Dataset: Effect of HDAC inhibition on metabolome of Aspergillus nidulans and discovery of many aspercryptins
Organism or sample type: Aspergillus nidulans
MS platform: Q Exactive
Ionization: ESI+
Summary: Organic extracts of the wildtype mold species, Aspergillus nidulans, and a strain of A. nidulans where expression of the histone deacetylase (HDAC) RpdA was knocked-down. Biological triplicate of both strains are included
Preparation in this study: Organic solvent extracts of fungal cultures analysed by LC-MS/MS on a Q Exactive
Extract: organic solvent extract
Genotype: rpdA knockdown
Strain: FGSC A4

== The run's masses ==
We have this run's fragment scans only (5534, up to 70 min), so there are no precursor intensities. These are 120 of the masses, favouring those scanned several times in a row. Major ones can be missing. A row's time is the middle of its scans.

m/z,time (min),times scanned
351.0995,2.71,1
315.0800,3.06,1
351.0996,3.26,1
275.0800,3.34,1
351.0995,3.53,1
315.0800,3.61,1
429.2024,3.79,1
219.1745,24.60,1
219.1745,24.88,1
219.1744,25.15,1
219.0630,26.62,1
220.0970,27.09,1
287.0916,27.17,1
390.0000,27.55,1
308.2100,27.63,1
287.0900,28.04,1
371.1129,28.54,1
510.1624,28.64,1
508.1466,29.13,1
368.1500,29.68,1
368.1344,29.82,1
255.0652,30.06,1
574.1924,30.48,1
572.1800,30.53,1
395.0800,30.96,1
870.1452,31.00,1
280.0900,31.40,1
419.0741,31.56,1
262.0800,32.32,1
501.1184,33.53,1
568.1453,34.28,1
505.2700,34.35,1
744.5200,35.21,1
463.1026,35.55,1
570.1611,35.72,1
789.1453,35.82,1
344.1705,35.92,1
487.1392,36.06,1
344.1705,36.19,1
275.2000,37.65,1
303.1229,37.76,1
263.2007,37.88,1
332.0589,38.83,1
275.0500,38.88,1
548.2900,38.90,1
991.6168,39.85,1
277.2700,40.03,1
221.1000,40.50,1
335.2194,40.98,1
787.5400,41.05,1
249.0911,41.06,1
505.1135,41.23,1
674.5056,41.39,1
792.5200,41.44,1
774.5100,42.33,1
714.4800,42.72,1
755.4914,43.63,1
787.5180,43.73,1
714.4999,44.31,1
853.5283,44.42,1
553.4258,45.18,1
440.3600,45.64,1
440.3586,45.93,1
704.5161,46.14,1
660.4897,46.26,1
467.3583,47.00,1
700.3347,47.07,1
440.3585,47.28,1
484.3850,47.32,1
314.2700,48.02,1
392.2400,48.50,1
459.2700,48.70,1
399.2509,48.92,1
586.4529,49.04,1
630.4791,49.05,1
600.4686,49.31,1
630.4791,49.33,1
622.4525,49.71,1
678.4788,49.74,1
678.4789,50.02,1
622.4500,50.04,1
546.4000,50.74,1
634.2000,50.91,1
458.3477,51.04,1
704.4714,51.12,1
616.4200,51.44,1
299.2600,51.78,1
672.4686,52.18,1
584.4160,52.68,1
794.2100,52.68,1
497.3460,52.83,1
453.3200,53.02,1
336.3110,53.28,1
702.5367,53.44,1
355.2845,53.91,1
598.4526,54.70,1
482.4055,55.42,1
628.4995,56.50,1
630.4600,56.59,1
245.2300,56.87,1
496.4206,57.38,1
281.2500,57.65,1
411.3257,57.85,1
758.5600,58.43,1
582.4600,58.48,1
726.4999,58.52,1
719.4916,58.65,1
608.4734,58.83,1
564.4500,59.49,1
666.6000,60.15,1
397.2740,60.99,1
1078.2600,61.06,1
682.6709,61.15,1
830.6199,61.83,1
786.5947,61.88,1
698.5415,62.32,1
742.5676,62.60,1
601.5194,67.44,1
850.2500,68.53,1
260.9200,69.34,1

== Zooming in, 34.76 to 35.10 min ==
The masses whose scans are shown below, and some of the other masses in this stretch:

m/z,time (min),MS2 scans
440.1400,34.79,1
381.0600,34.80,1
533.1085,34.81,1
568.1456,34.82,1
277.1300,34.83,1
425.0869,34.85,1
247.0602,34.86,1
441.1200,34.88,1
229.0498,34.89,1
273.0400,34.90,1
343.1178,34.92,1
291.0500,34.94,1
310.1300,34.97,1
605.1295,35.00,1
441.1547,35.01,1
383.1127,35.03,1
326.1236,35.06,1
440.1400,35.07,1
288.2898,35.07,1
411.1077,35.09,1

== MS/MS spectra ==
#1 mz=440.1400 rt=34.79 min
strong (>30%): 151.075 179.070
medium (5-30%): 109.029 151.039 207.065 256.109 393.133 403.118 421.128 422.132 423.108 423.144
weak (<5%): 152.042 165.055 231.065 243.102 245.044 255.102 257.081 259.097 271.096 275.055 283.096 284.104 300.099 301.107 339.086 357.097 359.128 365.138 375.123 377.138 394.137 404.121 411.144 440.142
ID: Probably not a sample metabolite as such: calcium adduct ion, CaC16H32O9S+.

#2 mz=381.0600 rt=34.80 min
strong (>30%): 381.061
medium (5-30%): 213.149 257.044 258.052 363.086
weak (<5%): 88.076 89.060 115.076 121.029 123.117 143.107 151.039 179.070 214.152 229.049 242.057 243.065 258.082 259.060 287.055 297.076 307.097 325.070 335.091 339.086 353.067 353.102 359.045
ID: Ion formula probably C20H13O8+. Possibly formed in the source.

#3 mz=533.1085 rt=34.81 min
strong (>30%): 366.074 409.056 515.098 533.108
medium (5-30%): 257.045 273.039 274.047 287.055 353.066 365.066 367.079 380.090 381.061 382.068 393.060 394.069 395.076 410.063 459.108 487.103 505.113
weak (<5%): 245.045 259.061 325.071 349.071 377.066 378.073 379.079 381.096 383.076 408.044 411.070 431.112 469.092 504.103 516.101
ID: Ion C28H21O11+, likely [M+H]+ of C28H20O11; structure open.
Annotated peaks: 533.108 C28H21O11+ precursor; 515.098 C28H19O10+; 505.113 C27H21O10+; 487.103 C27H19O9+; 469.092 C27H17O8+; 459.108 C26H19O8+; 410.063 C21H14O9+•; 409.056 C21H13O9+; 395.076 C21H15O8+; 394.069 C21H14O8+•; 393.060 C21H13O8+; 382.068 C20H14O8+•; 381.096 C21H17O7+; 381.061 C20H13O8+; 377.066 C21H13O7+; 366.074 C20H14O7+•; 365.066 C20H13O7+; 353.066 C19H13O7+; 349.071 C20H13O6+; 287.055 C15H11O6+; 274.047 C14H10O6+•; 273.039 C14H9O6+; 259.061 C14H11O5+; 257.045 C14H9O5+; 245.045 C13H9O5+

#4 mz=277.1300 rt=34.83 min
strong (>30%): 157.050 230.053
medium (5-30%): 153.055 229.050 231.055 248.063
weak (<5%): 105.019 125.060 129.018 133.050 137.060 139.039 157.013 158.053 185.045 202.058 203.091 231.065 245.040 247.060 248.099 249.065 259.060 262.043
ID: Tentatively Triethyl citrate, CCOC(=O)CC(O)(CC(=O)OCC)C(=O)OCC or a related isomer (C12H20O7, [M+H]+).
Candidates for C12H20O7 [M+H]+, with the chance of each: Triethyl citrate, CCOC(=O)CC(O)(CC(=O)OCC)C(=O)OCC (42%); none of these (58%)
Annotated peaks: 157.050 C7H9O4+

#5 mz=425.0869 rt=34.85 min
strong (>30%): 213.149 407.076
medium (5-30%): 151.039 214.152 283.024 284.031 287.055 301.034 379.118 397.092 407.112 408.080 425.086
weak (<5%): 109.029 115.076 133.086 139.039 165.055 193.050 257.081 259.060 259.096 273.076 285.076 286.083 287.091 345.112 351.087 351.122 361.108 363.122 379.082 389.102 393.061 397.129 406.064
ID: Ion C22H17O9+, likely [M+H]+ of C22H16O9; structure open.
Annotated peaks: 425.086 C22H17O9+ precursor; 407.076 C22H15O8+; 397.092 C21H17O8+; 301.034 C15H9O7+; 287.055 C15H11O6+; 151.039 C8H7O3+

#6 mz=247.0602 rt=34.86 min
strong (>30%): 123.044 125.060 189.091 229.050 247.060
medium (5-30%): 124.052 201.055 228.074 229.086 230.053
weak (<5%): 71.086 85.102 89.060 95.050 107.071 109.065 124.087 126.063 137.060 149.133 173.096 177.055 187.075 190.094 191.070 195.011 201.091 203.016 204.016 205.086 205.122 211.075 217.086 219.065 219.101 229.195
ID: Ion C13H11O5+, likely [M+H]+ of C13H10O5; structure open.
Annotated peaks: 247.060 C13H11O5+ precursor; 229.050 C13H9O4+; 219.065 C12H11O4+; 201.055 C12H9O3+; 124.052 C7H8O2+•; 123.044 C7H7O2+

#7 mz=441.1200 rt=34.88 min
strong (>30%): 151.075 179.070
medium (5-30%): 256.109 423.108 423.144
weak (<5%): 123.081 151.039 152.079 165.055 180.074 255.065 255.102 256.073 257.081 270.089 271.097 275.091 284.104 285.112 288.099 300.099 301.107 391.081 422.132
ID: Tentative formulas, best first: C23H21O9+, score 0.74. Under C23H21O9+: peaks explained: 423.108 C23H19O8+, 179.070 C10H11O3+, 151.075 C9H11O2+.

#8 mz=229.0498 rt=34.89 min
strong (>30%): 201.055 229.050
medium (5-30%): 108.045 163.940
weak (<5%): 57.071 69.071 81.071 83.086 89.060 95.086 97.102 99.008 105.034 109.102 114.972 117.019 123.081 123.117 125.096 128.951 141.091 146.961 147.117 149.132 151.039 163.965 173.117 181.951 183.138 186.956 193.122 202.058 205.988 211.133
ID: Ion formula probably C13H9O4+.
Annotated peaks: 229.050 C13H9O4+ precursor; 201.055 C12H9O3+

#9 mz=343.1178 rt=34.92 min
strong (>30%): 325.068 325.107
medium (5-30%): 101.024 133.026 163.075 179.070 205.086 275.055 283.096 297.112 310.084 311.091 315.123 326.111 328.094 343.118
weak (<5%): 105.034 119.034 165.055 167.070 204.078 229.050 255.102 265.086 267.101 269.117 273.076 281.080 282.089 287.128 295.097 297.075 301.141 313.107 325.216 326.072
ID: Ion C19H19O6+, likely [M+H]+ of C19H18O6; structure open.
Annotated peaks: 343.118 C19H19O6+ precursor; 325.107 C19H17O5+; 315.123 C18H19O5+; 311.091 C18H15O5+; 297.112 C18H17O4+; 283.096 C17H15O4+; 275.055 C14H11O6+; 273.076 C15H13O5+; 265.086 C17H13O3+; 205.086 C12H13O3+; 179.070 C10H11O3+; 163.075 C10H11O2+; 101.024 C4H5O3+

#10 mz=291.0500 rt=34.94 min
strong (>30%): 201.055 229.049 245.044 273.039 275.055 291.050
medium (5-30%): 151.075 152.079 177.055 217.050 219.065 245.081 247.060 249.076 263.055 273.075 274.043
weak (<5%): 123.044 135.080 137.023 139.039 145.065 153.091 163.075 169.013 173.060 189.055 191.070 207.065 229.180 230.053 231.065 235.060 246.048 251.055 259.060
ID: Ion C14H11O7+, likely [M+H]+ of C14H10O7; structure open.
Annotated peaks: 291.050 C14H11O7+ precursor; 273.039 C14H9O6+; 263.055 C13H11O6+; 247.060 C13H11O5+; 245.044 C13H9O5+; 229.049 C13H9O4+; 219.065 C12H11O4+; 217.050 C12H9O4+; 201.055 C12H9O3+; 177.055 C10H9O3+; 139.039 C7H7O3+; 123.044 C7H7O2+

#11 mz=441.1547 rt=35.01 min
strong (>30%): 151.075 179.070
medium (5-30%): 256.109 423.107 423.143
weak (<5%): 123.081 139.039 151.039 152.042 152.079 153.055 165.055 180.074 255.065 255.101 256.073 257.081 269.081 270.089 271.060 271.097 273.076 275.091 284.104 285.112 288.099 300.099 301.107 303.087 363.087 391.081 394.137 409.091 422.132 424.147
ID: Level 4: C24H25O8+.
Annotated peaks: 423.143 C24H23O7+; 179.070 C10H11O3+; 151.075 C9H11O2+

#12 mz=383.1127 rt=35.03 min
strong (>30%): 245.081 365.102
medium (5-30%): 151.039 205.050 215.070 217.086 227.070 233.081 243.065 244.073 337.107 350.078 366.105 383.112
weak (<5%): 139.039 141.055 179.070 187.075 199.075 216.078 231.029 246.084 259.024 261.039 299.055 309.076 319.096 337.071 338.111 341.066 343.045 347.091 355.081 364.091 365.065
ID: Ion formula C21H19O7+; adduct and structure open.
Annotated peaks: 383.112 C21H19O7+ precursor; 365.102 C21H17O6+; 337.107 C20H17O5+; 245.081 C14H13O4+; 244.073 C14H12O4+•; 243.065 C14H11O4+; 233.081 C13H13O4+; 227.070 C14H11O3+; 217.086 C13H13O3+; 215.070 C13H11O3+; 205.050 C11H9O4+; 179.070 C10H11O3+; 151.039 C8H7O3+

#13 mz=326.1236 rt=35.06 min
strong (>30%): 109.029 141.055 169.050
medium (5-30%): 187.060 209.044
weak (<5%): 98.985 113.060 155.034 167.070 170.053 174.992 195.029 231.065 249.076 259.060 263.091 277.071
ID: Ion formula C15H20NO7+; adduct and structure open.
Annotated peaks: 259.060 C14H11O5+; 209.044 C10H9O5+; 187.060 C8H11O5+; 169.050 C8H9O4+; 141.055 C7H9O3+; 109.029 C6H5O2+

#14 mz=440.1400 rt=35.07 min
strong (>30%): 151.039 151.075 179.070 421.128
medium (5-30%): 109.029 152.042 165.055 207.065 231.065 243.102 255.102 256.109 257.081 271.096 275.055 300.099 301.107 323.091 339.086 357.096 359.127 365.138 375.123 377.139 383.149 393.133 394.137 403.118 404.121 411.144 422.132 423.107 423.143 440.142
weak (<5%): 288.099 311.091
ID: Ion formula probably C24H23O8+. The selected precursor is its M+1 isotope peak.

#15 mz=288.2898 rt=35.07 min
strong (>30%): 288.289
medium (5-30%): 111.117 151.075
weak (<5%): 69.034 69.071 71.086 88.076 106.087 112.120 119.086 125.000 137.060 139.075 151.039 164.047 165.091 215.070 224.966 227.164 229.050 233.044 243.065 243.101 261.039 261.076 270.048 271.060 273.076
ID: Ion formula C17H38NO2+; adduct and structure open.

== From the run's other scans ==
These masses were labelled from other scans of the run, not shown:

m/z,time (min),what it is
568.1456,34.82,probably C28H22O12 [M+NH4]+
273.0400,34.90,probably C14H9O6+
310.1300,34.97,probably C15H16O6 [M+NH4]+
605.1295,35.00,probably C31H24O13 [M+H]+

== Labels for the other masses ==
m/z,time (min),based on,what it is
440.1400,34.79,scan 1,probably a calcium adduct ion
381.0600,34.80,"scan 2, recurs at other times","tentatively C20H13O8+ (perhaps background, or a peak's tail)"
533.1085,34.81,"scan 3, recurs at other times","probably C28H20O11 [M+H]+ (perhaps background, or a peak's tail)"
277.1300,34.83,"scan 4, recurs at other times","tentatively Triethyl citrate or an isomer, C12H20O7 [M+H]+, usually a lab contaminant (perhaps background, or a peak's tail)"
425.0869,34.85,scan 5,probably C22H16O9 [M+H]+
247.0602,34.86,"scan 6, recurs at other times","probably C13H10O5 [M+H]+ (perhaps background, or a peak's tail)"
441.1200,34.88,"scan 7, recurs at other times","unknown (perhaps background, or a peak's tail)"
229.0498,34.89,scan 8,tentatively C13H9O4+
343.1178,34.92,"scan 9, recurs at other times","probably C19H18O6 [M+H]+ (perhaps background, or a peak's tail)"
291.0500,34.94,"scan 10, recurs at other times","probably C14H10O7 [M+H]+ (perhaps background, or a peak's tail)"
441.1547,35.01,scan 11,C24H25O8+
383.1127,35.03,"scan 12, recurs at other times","C21H19O7+ (perhaps background, or a peak's tail)"
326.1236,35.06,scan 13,C15H20NO7+
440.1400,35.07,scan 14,perhaps an isotope peak of C24H23O8+
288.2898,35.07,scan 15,probably C17H38NO2+
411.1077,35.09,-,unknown